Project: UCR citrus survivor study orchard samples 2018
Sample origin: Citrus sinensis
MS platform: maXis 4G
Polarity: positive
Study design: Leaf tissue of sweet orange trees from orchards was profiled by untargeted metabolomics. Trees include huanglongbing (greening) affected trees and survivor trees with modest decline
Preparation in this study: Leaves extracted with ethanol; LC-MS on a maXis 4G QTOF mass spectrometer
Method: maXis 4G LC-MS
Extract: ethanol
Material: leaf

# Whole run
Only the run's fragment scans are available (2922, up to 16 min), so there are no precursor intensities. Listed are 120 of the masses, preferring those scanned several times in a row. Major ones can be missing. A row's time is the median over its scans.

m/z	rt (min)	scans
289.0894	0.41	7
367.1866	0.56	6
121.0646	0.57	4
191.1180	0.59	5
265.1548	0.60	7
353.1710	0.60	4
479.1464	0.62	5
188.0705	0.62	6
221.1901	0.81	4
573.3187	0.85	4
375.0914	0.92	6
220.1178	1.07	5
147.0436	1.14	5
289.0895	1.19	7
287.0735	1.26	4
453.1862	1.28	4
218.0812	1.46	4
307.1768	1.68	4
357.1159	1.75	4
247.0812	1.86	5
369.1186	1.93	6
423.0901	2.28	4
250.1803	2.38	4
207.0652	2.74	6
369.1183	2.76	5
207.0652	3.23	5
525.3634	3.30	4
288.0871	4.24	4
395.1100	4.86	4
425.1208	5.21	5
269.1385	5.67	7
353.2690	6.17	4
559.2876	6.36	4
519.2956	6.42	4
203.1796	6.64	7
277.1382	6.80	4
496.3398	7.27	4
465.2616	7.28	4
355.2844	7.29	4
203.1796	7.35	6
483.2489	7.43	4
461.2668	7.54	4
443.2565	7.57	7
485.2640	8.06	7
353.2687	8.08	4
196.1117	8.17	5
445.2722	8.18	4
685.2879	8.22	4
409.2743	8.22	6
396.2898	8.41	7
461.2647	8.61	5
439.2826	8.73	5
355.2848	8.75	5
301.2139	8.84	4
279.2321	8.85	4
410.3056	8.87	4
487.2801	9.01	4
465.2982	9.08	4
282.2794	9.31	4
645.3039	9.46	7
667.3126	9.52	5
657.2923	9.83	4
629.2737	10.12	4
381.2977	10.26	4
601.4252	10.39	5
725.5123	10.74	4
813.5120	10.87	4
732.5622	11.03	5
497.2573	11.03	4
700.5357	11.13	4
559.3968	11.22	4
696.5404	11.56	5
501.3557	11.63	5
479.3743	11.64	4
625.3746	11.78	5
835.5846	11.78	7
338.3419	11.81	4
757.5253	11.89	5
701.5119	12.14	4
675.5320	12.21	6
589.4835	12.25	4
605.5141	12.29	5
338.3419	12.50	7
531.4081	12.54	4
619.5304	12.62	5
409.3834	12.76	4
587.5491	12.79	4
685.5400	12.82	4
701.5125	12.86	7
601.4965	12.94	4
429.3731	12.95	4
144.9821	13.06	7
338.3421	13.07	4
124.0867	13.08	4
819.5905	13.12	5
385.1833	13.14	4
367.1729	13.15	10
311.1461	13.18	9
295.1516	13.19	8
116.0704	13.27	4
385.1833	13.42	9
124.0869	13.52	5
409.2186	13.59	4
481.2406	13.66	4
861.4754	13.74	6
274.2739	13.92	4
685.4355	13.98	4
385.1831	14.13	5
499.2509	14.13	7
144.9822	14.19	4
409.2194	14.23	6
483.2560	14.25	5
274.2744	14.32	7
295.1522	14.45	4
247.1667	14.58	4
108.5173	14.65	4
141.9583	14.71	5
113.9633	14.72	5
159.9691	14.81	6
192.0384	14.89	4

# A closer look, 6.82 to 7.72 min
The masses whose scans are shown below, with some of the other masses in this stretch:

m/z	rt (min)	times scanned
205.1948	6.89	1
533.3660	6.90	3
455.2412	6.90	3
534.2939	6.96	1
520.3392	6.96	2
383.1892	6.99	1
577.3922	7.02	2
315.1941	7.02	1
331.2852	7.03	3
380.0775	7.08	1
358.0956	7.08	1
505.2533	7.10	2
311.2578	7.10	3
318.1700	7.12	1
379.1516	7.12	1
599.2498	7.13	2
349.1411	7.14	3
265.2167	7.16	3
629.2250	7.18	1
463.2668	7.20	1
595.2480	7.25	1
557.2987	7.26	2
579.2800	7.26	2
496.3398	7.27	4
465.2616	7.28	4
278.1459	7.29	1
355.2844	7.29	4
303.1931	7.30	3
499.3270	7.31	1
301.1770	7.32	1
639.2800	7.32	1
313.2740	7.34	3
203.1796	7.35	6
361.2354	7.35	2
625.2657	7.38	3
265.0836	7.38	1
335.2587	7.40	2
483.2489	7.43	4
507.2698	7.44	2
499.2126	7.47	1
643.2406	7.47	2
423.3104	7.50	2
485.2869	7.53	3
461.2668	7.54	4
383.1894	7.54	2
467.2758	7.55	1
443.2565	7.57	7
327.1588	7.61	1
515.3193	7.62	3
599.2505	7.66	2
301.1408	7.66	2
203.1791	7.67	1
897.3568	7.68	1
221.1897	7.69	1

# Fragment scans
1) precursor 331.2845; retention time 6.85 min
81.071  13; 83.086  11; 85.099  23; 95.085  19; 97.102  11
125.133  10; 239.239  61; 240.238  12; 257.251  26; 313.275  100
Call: Precursor loses H2O to 313.275. Peaks explained: 313.275 C19H37O3+, 97.102 C7H13+, 95.085 C7H11+, 83.086 C6H11+. A weak lead: MG 16:0, C19H38O4, [M+H]+. Estimated probability 0.58.

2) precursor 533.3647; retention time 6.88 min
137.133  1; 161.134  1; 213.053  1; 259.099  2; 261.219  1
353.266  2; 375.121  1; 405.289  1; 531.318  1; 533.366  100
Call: Best ion formula, uncertain: C26H54NaO9+. This ion alone may not settle the call.

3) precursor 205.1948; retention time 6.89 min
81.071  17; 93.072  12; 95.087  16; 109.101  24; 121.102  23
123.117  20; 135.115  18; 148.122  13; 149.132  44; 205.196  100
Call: Precursor loses C4H8 to 149.132. Peaks explained: 149.132 C11H17+, 109.101 C8H13+. The ion is C15H25+.

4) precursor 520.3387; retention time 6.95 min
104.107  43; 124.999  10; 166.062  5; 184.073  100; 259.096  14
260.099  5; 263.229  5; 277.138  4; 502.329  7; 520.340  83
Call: Fragment formulas: 184.073 C5H15NO4P+, 104.107 C5H14NO+. Fragments are those of a lysophosphatidylcholine. Mass fits LPC 18:2, C26H50NO7P, as [M+H]+.

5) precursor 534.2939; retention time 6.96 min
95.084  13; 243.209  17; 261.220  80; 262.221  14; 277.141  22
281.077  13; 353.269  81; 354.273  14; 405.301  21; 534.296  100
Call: Best ion formula, uncertain: C29H39F3N3O3+.

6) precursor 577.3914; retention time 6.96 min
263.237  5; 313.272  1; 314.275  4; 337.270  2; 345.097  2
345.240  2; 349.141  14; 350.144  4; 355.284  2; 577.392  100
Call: Best ion formula, uncertain: C28H58NaO10+. This ion alone may not settle the call.

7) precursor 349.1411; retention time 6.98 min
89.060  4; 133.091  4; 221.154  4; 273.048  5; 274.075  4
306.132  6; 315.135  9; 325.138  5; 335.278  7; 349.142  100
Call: Best ion formula, uncertain: C20H22NaO4+. This scan alone may not settle the call.

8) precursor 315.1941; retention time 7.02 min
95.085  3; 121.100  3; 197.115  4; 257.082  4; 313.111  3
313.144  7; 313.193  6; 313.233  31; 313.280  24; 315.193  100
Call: Small ions: 95.085 C7H11+. No formula scored well. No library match.

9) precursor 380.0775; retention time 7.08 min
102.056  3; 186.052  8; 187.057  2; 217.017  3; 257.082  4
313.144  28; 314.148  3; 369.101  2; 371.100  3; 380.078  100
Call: The ion is C18H16ClN3NaO3+. This ion alone may not settle the call.

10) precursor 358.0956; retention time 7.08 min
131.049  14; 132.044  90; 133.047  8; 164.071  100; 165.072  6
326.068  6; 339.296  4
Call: Likely COC(=O)Nc1ccccc1COc1ccn(-c2ccc(Cl)cc2)n1 (C18H16ClN3O3, [M+H]+). Estimated probability 0.74.
Structure candidates for C18H16ClN3O3 [M+H]+, most likely first: COC(=O)Nc1ccccc1COc1ccn(-c2ccc(Cl)cc2)n1, p=0.74 | not listed, p=0.26

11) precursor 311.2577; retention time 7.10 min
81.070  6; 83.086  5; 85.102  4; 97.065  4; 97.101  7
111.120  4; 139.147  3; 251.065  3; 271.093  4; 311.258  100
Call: The ion is C19H35O3+.

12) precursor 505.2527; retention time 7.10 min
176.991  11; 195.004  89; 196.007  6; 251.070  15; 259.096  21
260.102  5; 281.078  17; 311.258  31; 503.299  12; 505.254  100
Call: Assigned ions: 311.258 C19H35O3+, 281.078 C10H18O7P+, 259.096 C15H15O4+, 195.004 C3H9NaO6P+. A weak lead: LPG 16:1, C22H43O9P, [M+Na]+. Estimated probability 0.58.

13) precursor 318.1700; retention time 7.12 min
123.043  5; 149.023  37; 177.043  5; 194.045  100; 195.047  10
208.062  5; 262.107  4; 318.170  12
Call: The ion is C18H24NO4+. Estimated probability 1.00.

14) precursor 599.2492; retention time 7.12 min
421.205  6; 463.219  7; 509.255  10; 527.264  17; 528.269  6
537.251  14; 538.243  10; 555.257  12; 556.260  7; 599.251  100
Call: Best ion formula, uncertain: C33H35N4O7+. This scan alone may not settle the call. Estimated probability 0.81.

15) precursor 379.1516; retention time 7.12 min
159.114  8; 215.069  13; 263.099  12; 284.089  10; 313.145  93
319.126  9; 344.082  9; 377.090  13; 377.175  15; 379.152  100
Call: Best ion formula, uncertain: C21H24NaO5+.

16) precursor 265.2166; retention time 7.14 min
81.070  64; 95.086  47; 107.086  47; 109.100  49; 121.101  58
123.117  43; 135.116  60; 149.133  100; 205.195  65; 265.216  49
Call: Fragments: 205.195 C15H25+, 149.133 C11H17+, 81.070 C6H9+. The ion is C17H29O2+. Estimated probability 1.00.

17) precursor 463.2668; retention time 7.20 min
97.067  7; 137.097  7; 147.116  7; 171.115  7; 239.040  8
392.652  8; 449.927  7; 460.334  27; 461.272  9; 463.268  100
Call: Best ion formula, uncertain: C24H40NaO7+. This scan alone may not settle the call.

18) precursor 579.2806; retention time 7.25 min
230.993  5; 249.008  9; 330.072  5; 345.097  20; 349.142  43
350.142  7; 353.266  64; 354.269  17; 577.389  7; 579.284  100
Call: A weak lead: SQMG 16:0, C25H48O11S, [M+Na]+. This scan alone may not settle the call. Estimated probability 0.69.

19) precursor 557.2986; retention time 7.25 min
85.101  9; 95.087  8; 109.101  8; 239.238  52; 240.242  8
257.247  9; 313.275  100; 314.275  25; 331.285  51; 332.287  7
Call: Comes out with scan 18, and the two masses fit one molecule, C25H48O11S, as [M+Na]+ there and [M+H]+ here. That would make the ion C25H49O11S+.

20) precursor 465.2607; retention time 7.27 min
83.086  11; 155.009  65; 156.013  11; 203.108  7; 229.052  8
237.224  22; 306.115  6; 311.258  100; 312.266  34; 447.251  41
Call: Precursor loses H2O to 447.251. Probably LPG 16:1, C22H43O9P, as [M+H-H2O]+. Estimated probability 0.75.

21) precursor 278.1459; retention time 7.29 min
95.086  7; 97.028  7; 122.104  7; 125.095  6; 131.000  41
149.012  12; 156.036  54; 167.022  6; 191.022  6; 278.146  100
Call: Small ions: 97.028 C5H5O2+. No formula scored well. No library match.

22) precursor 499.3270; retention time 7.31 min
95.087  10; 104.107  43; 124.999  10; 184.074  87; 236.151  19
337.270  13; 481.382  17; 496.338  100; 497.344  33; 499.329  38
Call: Small ions: 104.107 C5H14NO+. Often a marker: 104.107 (choline); isomers are possible. No formula scored well. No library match.

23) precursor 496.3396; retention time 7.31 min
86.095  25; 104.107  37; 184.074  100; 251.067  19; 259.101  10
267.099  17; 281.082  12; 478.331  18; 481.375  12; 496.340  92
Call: Assigned product ions: 184.074 C5H15NO4P+, 104.107 C5H14NO+. [M+H]+ of LPC 16:0, C24H50NO7P (rule-based lipid annotation). The spectrum gives chain length, not branching or attachment site.

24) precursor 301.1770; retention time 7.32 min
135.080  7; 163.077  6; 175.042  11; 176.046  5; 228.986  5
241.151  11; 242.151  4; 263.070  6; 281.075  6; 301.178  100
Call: Best ion formula, uncertain: C17H26NaO3+. This scan alone may not settle the call.

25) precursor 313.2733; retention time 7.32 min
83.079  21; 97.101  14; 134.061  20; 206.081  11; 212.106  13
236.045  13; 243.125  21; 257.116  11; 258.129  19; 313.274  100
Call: Best ion formula, uncertain: C19H37O3+. This scan alone may not settle the call.

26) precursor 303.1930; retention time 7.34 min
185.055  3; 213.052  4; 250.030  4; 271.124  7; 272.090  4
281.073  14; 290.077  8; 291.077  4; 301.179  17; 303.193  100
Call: Best ion formula, uncertain: C17H28NaO3+.

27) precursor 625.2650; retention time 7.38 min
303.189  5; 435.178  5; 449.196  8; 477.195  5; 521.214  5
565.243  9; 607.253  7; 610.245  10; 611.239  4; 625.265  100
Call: Precursor loses H2O to 607.253, C2H4O2 to 565.243. Best ion formula, uncertain: C35H37N4O7+. This scan alone may not settle the call. Estimated probability 0.81.

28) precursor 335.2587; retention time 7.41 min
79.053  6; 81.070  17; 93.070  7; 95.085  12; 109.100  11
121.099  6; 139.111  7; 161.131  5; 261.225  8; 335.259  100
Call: The ion is C21H35O3+. Estimated probability 0.98.

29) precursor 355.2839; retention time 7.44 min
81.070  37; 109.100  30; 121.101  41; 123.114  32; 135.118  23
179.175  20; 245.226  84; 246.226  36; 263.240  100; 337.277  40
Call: Assigned product ions: 245.226 C18H29+, 121.101 C9H13+. The ion is C21H39O4+. Some main peaks are unassigned, so the spectrum may be mixed.

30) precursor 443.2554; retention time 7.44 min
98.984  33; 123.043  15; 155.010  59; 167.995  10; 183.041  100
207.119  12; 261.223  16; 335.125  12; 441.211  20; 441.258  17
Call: Best ion formula, uncertain: C23H40O6P+. Estimated probability 0.58.
Structure candidates for C23H41O7P [M+H-H2O]+, most likely first: Cyclipostin A, CCCCC(O)CCCCCCCCCCCOP1(=O)OCC2COC(=O)C2=C(C)O1, p=0.09 | Cyclipostin D, CC1=C2C(=O)OCC2COP(=O)(OCCCCCCCCCCCCCCC(C)O)O1, p=0.07 | Cyclipostin A2, CC1=C2C(=O)OCC2COP(=O)(OCCCCCCCCCCCC(O)CC(C)C)O1, p=0.07 | not listed, p=0.77

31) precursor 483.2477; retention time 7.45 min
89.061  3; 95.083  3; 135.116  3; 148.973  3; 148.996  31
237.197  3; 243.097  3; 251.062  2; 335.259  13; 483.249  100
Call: The ion is C23H41NaO7P+. This scan alone may not settle the call.

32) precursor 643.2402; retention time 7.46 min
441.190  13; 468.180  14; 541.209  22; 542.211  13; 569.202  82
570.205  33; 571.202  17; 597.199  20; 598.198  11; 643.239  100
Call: Precursor loses C2H6O to 597.199. No formula scored well. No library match.

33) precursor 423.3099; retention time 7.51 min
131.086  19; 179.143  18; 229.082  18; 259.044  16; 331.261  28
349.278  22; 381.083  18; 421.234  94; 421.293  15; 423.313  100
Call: Small ions: 131.086 C10H11+. No formula scored well. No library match.

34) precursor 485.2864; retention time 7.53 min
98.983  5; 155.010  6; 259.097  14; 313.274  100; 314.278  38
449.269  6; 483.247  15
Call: Probably LPG 16:0, C22H45O9P, as [M+H]+. Estimated probability 0.87.

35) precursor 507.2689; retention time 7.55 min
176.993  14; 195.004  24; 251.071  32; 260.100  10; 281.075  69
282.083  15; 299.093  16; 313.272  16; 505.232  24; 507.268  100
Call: The ion is C22H45NaO9P+. This ion alone may not settle the call.

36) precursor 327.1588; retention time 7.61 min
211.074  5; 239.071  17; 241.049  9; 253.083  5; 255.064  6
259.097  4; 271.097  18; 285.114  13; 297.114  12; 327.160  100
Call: Precursor loses C4H8 to 271.097. Likely formula C20H22O4 ([M+H]+, ion C20H23O4+). This scan alone may not settle the call. Estimated probability 0.71.
Structure candidates for C20H22O4 [M+H]+, most likely first: Dentatin, C=CC(C)(C)c1c2c(c(OC)c3ccc(=O)oc13)C=CC(C)(C)O2, p=0.28 | C=CC(C)(C)c1c(OC)c2c(c3ccc(=O)oc13)OC(C)(C)C=C2, p=0.09 | Pulverochromenol, CC(C)=CCc1c2c(cc3c(=O)cc(CO)oc13)C=CC(C)(C)O2, p=0.09 | not listed, p=0.54

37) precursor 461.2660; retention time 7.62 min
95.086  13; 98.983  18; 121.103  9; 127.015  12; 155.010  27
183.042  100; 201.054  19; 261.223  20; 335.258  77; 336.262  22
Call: [M+H]+ of C23H41O7P; a weak lead is CCC=CCC=CCC=CCCCCCCCC(=O)OCC(O)COP(=O)(O)OCC or something close to it. Estimated probability 0.53. Likely class: Glycerophospholipids.

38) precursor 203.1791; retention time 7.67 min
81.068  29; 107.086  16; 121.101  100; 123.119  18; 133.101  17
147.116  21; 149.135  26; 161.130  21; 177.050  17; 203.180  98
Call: Precursor loses C4H8 to 147.116. Peaks explained: 147.116 C11H15+, 133.101 C10H13+, 121.101 C9H13+, 107.086 C8H11+. The ion is C15H23+.

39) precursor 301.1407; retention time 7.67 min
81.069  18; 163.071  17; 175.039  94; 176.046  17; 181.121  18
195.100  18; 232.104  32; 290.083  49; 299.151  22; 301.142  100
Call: Fragments: 175.039 C10H7O3+, 81.069 C6H9+. Best ion formula, uncertain: C16H22NaO4+.

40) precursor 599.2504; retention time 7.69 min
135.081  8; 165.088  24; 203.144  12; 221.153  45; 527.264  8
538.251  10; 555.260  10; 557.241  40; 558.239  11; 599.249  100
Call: Precursor loses C2H2O to 557.241, CO2 to 555.260. Small ions: 135.081 C9H11O+. No formula scored well. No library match.

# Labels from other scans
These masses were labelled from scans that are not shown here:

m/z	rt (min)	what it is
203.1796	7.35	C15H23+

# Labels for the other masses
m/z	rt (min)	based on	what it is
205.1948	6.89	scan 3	probably C15H25+
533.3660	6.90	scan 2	tentatively C26H54NaO9+
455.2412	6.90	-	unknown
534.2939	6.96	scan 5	tentatively C29H39F3N3O3+
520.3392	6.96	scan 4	LPC 18:2, C26H50NO7P [M+H]+
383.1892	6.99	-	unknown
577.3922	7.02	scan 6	tentatively C28H58NaO10+
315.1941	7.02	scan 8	unknown
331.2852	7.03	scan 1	tentatively MG 16:0, C19H38O4 [M+H]+
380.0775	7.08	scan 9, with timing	probably [M+Na]+ of the molecule that gives 358.0956 (likely COC(=O)Nc1ccccc1COc1ccn(-c2ccc(Cl)cc2)n1)
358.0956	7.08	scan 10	likely COC(=O)Nc1ccccc1COc1ccn(-c2ccc(Cl)cc2)n1, C18H16ClN3O3 [M+H]+
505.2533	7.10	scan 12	tentatively LPG 16:1, C22H43O9P [M+Na]+
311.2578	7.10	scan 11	probably C19H35O3+
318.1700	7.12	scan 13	C18H24NO4+
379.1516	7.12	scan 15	tentatively C21H24NaO5+
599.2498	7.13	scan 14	tentatively C33H35N4O7+
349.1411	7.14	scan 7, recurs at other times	tentatively C20H22NaO4+ (perhaps background, or a peak's tail)
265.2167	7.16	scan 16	C17H29O2+
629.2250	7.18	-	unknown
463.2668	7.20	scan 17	tentatively C24H40NaO7+
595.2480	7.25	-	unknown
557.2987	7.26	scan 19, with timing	probably [M+H]+ of the molecule that gives 579.2800 (tentatively SQMG 16:0)
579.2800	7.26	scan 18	tentatively SQMG 16:0, C25H48O11S [M+Na]+
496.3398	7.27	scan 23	LPC 16:0, C24H50NO7P [M+H]+
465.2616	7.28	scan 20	likely LPG 16:1, C22H43O9P [M+H-H2O]+
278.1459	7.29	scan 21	unknown
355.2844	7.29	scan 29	probably C21H39O4+ (the spectrum may be mixed)
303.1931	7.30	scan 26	tentatively C17H28NaO3+
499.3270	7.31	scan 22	unknown
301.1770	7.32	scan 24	tentatively C17H26NaO3+
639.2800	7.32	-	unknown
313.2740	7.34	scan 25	tentatively C19H37O3+
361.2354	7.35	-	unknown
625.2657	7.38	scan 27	tentatively C35H37N4O7+
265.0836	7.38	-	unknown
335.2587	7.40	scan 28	C21H35O3+
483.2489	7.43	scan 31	probably C23H41NaO7P+
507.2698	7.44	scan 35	probably C22H45NaO9P+
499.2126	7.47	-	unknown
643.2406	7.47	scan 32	unknown
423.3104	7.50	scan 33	unknown
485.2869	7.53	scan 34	likely LPG 16:0, C22H45O9P [M+H]+
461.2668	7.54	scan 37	tentatively CCC=CCC=CCC=CCCCCCCCC(=O)OCC(O)COP(=O)(O)OCC or an isomer, C23H41O7P [M+H]+
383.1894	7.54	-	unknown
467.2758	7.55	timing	probably [M+H-H2O]+ of the molecule that gives 485.2869 (likely LPG 16:0)
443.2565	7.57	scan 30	tentatively C23H40O6P+
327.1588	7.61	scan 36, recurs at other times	probably C20H22O4 [M+H]+ (perhaps background, or a peak's tail)
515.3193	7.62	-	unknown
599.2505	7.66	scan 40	unknown
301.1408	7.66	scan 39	tentatively C16H22NaO4+
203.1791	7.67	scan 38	probably C15H23+
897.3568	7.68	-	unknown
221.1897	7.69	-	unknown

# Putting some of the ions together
- At 7.08 min, 2 masses probably come from one molecule, likely COC(=O)Nc1ccccc1COc1ccn(-c2ccc(Cl)cc2)n1 (C18H16ClN3O3): 358.0956 [M+H]+ and 380.0775 [M+Na]+.
- At 7.26 min, 2 masses probably come from one molecule, tentatively SQMG 16:0 (C25H48O11S): 579.2800 [M+Na]+ and 557.2987 [M+H]+.
- At 7.53 min, 2 masses probably come from one molecule, likely LPG 16:0 (C22H45O9P): 485.2869 [M+H]+ and 467.2758 [M+H-H2O]+.